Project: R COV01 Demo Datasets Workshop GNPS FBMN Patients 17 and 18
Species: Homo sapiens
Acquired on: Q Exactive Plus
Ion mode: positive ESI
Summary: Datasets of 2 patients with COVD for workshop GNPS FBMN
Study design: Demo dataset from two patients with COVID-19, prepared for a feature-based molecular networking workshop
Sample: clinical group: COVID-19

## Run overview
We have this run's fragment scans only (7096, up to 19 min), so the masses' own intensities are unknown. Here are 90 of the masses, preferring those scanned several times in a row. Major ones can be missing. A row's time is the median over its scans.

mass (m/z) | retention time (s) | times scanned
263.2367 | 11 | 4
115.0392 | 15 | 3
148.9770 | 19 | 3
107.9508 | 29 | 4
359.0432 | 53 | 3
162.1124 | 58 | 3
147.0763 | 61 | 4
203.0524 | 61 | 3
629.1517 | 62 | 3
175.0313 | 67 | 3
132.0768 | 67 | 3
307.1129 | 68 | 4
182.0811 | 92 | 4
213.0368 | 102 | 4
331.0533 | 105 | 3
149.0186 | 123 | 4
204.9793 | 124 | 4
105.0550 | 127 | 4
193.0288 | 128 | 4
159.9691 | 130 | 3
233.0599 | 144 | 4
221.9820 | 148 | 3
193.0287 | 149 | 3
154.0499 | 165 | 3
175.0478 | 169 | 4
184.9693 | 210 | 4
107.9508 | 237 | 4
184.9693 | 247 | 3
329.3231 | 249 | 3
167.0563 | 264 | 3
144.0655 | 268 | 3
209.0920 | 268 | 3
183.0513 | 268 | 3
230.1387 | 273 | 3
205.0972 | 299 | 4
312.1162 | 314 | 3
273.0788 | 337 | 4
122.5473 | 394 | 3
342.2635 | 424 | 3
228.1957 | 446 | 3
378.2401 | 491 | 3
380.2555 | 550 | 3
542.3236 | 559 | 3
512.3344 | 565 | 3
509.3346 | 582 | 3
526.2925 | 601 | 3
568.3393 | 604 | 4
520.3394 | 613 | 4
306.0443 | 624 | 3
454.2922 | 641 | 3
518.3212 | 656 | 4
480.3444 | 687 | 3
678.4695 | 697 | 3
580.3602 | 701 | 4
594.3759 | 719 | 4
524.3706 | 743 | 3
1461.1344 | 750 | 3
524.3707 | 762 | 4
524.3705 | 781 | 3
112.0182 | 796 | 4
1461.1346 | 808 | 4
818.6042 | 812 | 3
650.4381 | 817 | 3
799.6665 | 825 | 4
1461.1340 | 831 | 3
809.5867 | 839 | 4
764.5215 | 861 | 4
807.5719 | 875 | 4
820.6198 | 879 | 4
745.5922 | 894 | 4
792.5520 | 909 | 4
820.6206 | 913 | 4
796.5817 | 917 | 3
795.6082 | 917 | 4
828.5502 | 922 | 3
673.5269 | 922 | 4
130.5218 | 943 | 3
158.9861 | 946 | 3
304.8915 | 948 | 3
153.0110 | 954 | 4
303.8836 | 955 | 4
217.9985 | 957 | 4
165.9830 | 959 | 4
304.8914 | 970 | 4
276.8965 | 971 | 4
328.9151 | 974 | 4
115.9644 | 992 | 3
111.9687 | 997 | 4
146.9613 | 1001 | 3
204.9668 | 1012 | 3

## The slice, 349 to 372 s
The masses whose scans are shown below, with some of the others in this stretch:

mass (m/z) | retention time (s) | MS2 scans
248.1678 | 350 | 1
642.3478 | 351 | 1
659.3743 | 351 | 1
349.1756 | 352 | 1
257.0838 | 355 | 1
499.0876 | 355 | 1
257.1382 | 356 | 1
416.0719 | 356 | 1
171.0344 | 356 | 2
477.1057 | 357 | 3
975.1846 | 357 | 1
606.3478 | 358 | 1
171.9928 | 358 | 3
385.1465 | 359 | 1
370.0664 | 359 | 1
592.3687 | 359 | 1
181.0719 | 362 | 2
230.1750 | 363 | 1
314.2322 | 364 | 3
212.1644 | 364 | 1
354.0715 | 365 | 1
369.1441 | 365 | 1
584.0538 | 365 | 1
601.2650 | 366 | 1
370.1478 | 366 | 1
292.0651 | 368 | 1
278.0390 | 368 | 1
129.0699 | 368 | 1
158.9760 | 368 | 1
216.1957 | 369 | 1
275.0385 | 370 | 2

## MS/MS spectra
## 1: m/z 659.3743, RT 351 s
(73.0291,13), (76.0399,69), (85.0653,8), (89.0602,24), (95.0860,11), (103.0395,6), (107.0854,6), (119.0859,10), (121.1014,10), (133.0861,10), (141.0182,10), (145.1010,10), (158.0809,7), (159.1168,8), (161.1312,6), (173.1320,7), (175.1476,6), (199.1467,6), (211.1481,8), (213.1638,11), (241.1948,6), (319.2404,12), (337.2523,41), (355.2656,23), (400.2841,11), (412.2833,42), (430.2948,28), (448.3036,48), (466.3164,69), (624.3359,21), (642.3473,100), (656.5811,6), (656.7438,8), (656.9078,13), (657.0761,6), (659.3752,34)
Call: C32H55N2O12+; most likely C32H51NO12 as [M+NH4]+. No structure assigned.
Chance of each structure for C32H51NO12 [M+NH4]+:
CC(CCC(=O)NCC(=O)O)C1CCC2C3C(OC4OC(C(=O)O)C(O)C(O)C4O)C(O)C4CC(O)CCC4(C)C3CCC12C (in silico), p=0.05
CC(CCC(=O)NCC(=O)O)C1CCC2C3CCC4CC(OC5OC(C(=O)O)C(O)C(O)C5O)CC(O)C4(C)C3CC(O)C12C, p=0.04
CC(CCC(=O)NCC(=O)O)C1CCC2C3C(O)C(OC4OC(C(=O)O)C(O)C(O)C4O)C4CC(O)CCC4(C)C3CCC12C (in silico), p=0.04
other, p=0.87
Fragment ions:
659.3752: C32H55N2O12+ (precursor)
466.3164: C26H44NO6+
412.2833: C23H40O6+•
241.1948: C18H25+
213.1638: C16H21+
211.1481: C16H19+
173.1320: C13H17+
159.1168: C12H15+
158.0809: C7H12NO3+
145.1010: C11H13+
141.0182: C6H5O4+
133.0861: C6H13O3+
121.1014: C9H13+
119.0859: C9H11+
107.0854: C8H11+
103.0395: C4H7O3+
95.0860: C7H11+
89.0602: C4H9O2+
85.0653: C5H9O+
76.0399: C2H6NO2+
73.0291: C3H5O2+

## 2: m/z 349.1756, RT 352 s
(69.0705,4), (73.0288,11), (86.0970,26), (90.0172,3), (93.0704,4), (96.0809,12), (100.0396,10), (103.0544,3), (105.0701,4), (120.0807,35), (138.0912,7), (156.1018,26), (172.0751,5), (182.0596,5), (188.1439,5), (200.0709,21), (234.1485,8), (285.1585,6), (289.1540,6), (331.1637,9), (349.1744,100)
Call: Fragments with one fitting formula: 138.0912 C8H12NO+, 120.0807 C8H10N+, 105.0701 C8H9+, 103.0544 C8H7+, 100.0396 C4H6NO2+, 96.0809 C6H10N+, 93.0704 C7H9+, 86.0970 C5H12N+, 73.0288 C3H5O2+, 69.0705 C5H9+. Possible markers: 120.0807 (phenylalanine immonium), 86.0970 (leucine or isoleucine immonium). No formula scored well. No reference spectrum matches.

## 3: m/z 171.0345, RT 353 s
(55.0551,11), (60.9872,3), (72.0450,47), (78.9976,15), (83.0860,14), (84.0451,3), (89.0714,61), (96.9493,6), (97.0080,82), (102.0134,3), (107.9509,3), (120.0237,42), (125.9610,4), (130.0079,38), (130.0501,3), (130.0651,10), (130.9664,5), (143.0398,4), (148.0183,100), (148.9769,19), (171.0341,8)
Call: No formula scored well. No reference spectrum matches.

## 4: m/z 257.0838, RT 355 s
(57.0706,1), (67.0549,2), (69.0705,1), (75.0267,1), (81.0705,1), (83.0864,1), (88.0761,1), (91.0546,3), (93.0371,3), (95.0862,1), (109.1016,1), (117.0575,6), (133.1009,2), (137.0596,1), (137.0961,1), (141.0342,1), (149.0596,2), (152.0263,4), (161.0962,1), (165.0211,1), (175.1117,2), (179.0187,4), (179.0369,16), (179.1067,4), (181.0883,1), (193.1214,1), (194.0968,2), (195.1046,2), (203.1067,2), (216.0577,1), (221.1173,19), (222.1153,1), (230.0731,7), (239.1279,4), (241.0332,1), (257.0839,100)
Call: Losses from the precursor: HCN to 230.0731, C6H6 to 179.0369. Fragments with one fitting formula: 161.0962 C11H13O+, 137.0961 C9H13O+, 109.1016 C8H13+, 95.0862 C7H11+, 91.0546 C7H7+, 81.0705 C6H9+, 67.0549 C5H7+. Possible markers: 91.0546 (benzyl or tropylium). No formula scored well. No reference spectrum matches.

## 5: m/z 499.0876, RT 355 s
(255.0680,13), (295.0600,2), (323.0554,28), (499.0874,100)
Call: [M+Na]+ of C22H21ClN2O8; probably CN1C(=O)C(OC2OC(C(=O)O)C(O)C(O)C2O)N=C(c2ccccc2)c2cc(Cl)ccc21 or a near isomer.
Fragment ions:
499.0874: C22H21ClN2NaO8+ (precursor)
323.0554: C18H11O6+
295.0600: C17H11O5+

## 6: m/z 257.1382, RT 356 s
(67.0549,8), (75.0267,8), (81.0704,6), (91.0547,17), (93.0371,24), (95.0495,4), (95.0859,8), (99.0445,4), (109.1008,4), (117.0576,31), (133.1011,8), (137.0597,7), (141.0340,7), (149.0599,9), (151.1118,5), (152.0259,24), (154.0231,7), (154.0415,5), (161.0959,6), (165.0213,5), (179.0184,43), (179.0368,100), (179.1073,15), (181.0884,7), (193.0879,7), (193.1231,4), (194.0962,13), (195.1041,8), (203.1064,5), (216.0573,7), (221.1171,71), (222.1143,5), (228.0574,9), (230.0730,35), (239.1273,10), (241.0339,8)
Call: Best ion formula, uncertain: C13H21O5+.

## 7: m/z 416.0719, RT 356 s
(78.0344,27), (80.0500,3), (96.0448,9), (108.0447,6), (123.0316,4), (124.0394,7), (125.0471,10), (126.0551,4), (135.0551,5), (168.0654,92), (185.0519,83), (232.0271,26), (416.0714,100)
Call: Best ion formula, uncertain: C16H16F2N3O6S+. Class: Benzimidazoles.
Fragment ions:
416.0714: C16H16F2N3O6S+ (precursor)
135.0551: C7H7N2O+
126.0551: C6H8NO2+
125.0471: C6H7NO2+•
124.0394: C6H6NO2+
108.0447: C6H6NO+
96.0448: C5H6NO+

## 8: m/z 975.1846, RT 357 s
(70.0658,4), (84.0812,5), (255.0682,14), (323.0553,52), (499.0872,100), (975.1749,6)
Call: Comes out with scan 5, and the two masses fit one molecule, C22H21ClN2O8, as [M+Na]+ there and [2M+Na]+ here. [2M+Na]+ of C22H21ClN2O8; a weak lead is CN1C(=O)C(OC2OC(C(=O)O)C(O)C(O)C2O)N=C(c2ccccc2)c2cc(Cl)ccc21 or something close to it. Another ion of the same compound would help confirm this.
Fragment ions:
84.0812: C5H10N+
70.0658: C4H8N+

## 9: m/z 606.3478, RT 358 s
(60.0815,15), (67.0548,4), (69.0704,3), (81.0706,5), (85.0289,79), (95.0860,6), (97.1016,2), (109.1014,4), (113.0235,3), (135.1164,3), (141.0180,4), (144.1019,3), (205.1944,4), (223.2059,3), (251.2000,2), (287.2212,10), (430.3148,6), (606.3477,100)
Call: C29H52NO12+; most likely C29H51NO12 as [M+H]+. No structure assigned.
Chance of each structure for C29H51NO12 [M+H]+:
C[N+](C)(C)CC(CC(=O)[O-])OC(=O)CCCCCCCCCCCCCCC(=O)OC1OC(C(=O)O)C(O)C(O)C1O (in silico), p=0.19
other, p=0.81
Fragment ions:
606.3477: C29H52NO12+ (precursor)
144.1019: C7H14NO2+
141.0180: C6H5O4+
109.1014: C8H13+
95.0860: C7H11+
85.0289: C4H5O2+
81.0706: C6H9+
67.0548: C5H7+
60.0815: C3H10N+

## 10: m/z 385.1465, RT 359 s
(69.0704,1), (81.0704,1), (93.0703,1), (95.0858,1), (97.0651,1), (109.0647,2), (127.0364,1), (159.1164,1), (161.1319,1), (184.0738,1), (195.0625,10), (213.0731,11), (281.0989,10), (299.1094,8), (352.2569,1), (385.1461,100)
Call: [M+Na]+ of C16H26O9; best candidate, uncertain: CC(O)CC(=O)OC(C)CC(=O)OC(C)CC(=O)OC(C)CC(=O)O.
Chance of each structure for C16H26O9 [M+Na]+:
CC(O)CC(=O)OC(C)CC(=O)OC(C)CC(=O)OC(C)CC(=O)O, p=0.56
other, p=0.44
Fragment ions:
385.1461: C16H26NaO9+ (precursor)
213.0731: C8H14NaO5+
195.0625: C8H12NaO4+
159.1164: C12H15+
127.0364: C4H8NaO3+
109.0647: C7H9O+
97.0651: C6H9O+
95.0858: C7H11+
93.0703: C7H9+
81.0704: C6H9+
69.0704: C5H9+

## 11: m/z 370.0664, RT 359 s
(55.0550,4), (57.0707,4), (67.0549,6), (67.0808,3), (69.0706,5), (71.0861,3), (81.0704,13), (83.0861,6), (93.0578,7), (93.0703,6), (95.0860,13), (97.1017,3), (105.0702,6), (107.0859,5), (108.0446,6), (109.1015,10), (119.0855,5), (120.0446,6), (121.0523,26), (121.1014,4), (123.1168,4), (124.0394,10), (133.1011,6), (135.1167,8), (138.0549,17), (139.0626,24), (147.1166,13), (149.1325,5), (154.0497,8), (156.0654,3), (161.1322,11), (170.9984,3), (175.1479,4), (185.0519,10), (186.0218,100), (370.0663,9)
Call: [M+H]+ of C15H13F2N3O4S; best candidate, uncertain: COc1c(CS(=O)c2nc3ccc(OC(F)F)cc3[nH]2)[nH]ccc1=O. Class: Benzimidazoles.
Chance of each structure for C15H13F2N3O4S [M+H]+:
COc1c(CS(=O)c2nc3ccc(OC(F)F)cc3[nH]2)[nH]ccc1=O, p=0.56
COc1ccnc(CS(=O)c2nc3ccc(OC(F)F)cc3[nH]2)c1O (in silico), p=0.03
other, p=0.41
Fragment ions:
370.0663: C15H14F2N3O4S+ (precursor)
139.0626: C7H9NO2+•
138.0549: C7H8NO2+
133.1011: C10H13+
124.0394: C6H6NO2+
121.0523: C7H7NO+•
120.0446: C7H6NO+
119.0855: C9H11+
108.0446: C6H6NO+
107.0859: C8H11+
105.0702: C8H9+
95.0860: C7H11+
93.0703: C7H9+
83.0861: C6H11+
81.0704: C6H9+
69.0706: C5H9+
67.0549: C5H7+

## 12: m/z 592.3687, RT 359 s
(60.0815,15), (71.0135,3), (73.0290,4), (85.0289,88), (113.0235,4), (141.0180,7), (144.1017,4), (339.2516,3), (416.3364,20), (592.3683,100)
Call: C29H54NO11+; most likely C29H53NO11 as [M+H]+. No structure assigned. Class: Fatty Acyls.
Chance of each structure for C29H53NO11 [M+H]+:
C[N+](C)(C)CC(CC(=O)[O-])OC(=O)CCCCCCCCCCCCCCCOC1OC(C(=O)O)C(O)C(O)C1O (in silico), p=0.17
other, p=0.83
Fragment ions:
592.3683: C29H54NO11+ (precursor)
144.1017: C7H14NO2+
141.0180: C6H5O4+
113.0235: C5H5O3+
85.0289: C4H5O2+
73.0290: C3H5O2+
60.0815: C3H10N+

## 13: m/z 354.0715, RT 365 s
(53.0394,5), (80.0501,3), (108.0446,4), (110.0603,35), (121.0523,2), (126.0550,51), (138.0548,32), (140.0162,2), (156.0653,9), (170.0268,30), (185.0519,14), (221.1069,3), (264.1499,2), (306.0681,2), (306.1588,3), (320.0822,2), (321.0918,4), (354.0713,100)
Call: [M+H]+ of C15H13F2N3O3S; best candidate, uncertain: 4'-O-Demethyl pantoprazole sulfide, COc1c(CSc2nc3ccc(OC(F)F)cc3[nH]2)[nH]ccc1=O. Class: Benzimidazoles.
Chance of each structure for C15H13F2N3O3S [M+H]+:
4'-O-Demethyl pantoprazole sulfide, COc1c(CSc2nc3ccc(OC(F)F)cc3[nH]2)[nH]ccc1=O, p=0.57
other, p=0.43
Fragment ions:
354.0713: C15H14F2N3O3S+ (precursor)
170.0268: C7H8NO2S+
138.0548: C7H8NO2+
126.0550: C6H8NO2+
110.0603: C6H8NO+
108.0446: C6H6NO+
53.0394: C4H5+

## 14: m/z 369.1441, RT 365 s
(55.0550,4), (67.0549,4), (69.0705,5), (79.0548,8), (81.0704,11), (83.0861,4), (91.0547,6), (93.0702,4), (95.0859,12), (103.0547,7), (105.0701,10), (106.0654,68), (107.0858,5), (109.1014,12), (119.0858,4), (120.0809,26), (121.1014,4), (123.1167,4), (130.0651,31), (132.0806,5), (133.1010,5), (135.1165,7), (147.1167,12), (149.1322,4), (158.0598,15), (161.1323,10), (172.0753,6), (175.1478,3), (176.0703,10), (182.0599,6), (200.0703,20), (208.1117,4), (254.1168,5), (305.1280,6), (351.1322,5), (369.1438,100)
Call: C20H21N2O5+; most likely C20H20N2O5 as [M+H]+. No structure assigned. Class: Carboxylic acids and derivatives.
Fragment ions:
369.1438: C20H21N2O5+ (precursor)
208.1117: C15H14N+
200.0703: C12H10NO2+
182.0599: C12H8NO+
176.0703: C10H10NO2+
172.0753: C11H10NO+
161.1323: C12H17+
158.0598: C10H8NO+
147.1167: C11H15+
135.1165: C10H15+
133.1010: C10H13+
132.0806: C9H10N+
130.0651: C9H8N+
123.1167: C9H15+
121.1014: C9H13+
120.0809: C8H10N+
119.0858: C9H11+
109.1014: C8H13+
107.0858: C8H11+
106.0654: C7H8N+
105.0701: C8H9+
103.0547: C8H7+
95.0859: C7H11+
93.0702: C7H9+
91.0547: C7H7+
83.0861: C6H11+
81.0704: C6H9+
79.0548: C6H7+
69.0705: C5H9+
67.0549: C5H7+
55.0550: C4H7+

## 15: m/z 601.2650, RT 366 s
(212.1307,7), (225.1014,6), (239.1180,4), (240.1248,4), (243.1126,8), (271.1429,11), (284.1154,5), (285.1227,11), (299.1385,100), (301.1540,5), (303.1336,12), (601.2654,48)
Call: Composition C33H37N4O7+; not identified further.

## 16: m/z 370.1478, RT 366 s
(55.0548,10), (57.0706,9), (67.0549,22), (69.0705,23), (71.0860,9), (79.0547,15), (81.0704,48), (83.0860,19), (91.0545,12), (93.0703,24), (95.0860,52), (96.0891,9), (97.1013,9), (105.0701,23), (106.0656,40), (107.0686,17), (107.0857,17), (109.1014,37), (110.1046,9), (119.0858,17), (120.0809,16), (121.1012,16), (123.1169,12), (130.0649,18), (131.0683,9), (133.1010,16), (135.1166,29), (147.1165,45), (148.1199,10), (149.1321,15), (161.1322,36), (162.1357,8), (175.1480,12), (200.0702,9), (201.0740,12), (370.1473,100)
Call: Best ion formula, uncertain: C20H21N2O5+. What was isolated is the M+1 isotope of that ion.

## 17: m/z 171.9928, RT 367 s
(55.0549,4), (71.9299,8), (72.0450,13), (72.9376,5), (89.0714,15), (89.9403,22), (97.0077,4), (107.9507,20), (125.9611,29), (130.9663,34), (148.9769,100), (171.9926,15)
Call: Reads as inorganic or metal-containing ion.

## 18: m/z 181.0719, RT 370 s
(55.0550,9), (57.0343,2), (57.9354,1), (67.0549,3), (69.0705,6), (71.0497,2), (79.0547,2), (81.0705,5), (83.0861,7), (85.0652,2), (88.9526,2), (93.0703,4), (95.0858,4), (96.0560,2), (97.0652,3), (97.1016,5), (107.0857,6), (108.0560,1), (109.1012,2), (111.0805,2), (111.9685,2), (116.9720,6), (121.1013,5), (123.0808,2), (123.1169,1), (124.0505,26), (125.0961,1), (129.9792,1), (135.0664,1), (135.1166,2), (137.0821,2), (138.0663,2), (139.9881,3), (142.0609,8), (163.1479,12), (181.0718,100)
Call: C7H9N4O2+; most likely C7H8N4O2 as [M+H]+. No structure assigned.
Chance of each structure for C7H8N4O2 [M+H]+:
Theophylline, Cn1c(=O)c2[nH]cnc2n(C)c1=O, p=0.38
Cn1c2ncnc-2c(O)n(C)c1=O, p=0.11
Paraxanthine, Cn1c(O)nc2ncn(C)c2c1=O, p=0.08
other, p=0.43
Fragment ions:
181.0718: C7H9N4O2+ (precursor)
142.0609: C5H8N3O2+ loss of C2HN
138.0663: C6H8N3O+ loss of HNCO
137.0821: C6H9N4+ loss of CO2
135.0664: C6H7N4+ loss of CH2O2
124.0505: C5H6N3O+ loss of C2H3NO
108.0560: C5H6N3+ loss of C2H3NO2
96.0560: C4H6N3+ loss of C3H3NO2
85.0652: C5H9O+ loss of C2N4O
71.0497: C4H7O+
69.0705: C5H9+
67.0549: C5H7+
57.0343: C3H5O+
55.0550: C4H7+

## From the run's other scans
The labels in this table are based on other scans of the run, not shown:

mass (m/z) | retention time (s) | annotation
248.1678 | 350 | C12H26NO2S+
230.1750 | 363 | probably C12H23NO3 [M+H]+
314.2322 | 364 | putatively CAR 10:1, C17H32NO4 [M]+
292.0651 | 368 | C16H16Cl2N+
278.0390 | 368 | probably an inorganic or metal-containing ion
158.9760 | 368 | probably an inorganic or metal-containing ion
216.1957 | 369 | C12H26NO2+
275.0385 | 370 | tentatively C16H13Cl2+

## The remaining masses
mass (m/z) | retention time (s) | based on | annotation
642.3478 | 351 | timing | probably [M+H]+ of the molecule that gives 659.3743 (C32H51NO12)
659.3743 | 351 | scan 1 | probably C32H51NO12 [M+NH4]+
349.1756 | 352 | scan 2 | unassigned
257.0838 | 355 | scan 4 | unassigned
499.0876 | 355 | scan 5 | likely CN1C(=O)C(OC2OC(C(=O)O)C(O)C(O)C2O)N=C(c2ccccc2)c2cc(Cl)ccc21 or an isomer, C22H21ClN2O8 [M+Na]+
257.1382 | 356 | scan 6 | tentatively C13H21O5+
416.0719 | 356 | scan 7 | tentatively C16H16F2N3O6S+
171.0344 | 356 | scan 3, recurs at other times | unassigned (perhaps background, or a peak's tail)
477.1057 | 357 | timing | probably [M+H]+ of the molecule that gives 499.0876 (C22H21ClN2O8)
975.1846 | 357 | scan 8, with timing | probably [2M+Na]+ of the molecule that gives 499.0876 (C22H21ClN2O8)
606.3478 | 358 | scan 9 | probably C29H51NO12 [M+H]+
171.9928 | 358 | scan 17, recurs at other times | probably an inorganic or metal-containing ion (perhaps background, or a peak's tail)
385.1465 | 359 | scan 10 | tentatively CC(O)CC(=O)OC(C)CC(=O)OC(C)CC(=O)OC(C)CC(=O)O, C16H26O9 [M+Na]+
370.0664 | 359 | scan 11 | tentatively COc1c(CS(=O)c2nc3ccc(OC(F)F)cc3[nH]2)[nH]ccc1=O, C15H13F2N3O4S [M+H]+
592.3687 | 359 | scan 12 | probably C29H53NO11 [M+H]+
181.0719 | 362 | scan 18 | probably C7H8N4O2 [M+H]+
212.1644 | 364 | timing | probably [M+H-H2O]+ of the molecule that gives 230.1750 (C12H23NO3)
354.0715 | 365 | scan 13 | tentatively 4'-O-Demethyl pantoprazole sulfide, C15H13F2N3O3S [M+H]+
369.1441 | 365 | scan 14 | probably C20H20N2O5 [M+H]+
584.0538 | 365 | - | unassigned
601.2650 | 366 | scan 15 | probably C33H37N4O7+
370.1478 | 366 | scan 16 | perhaps an isotope peak of C20H21N2O5+
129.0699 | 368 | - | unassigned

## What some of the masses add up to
- At 351 s, 2 masses probably come from one molecule, C32H51NO12: 659.3743 [M+NH4]+ and 642.3478 [M+H]+.
- At 355 s, 3 masses probably come from one molecule, likely CN1C(=O)C(OC2OC(C(=O)O)C(O)C(O)C2O)N=C(c2ccccc2)c2cc(Cl)ccc21 or an isomer (C22H21ClN2O8): 499.0876 [M+Na]+, 477.1057 [M+H]+ and 975.1846 [2M+Na]+.
- At 363 s, 2 masses probably come from one molecule, C12H23NO3: 230.1750 [M+H]+ and 212.1644 [M+H-H2O]+.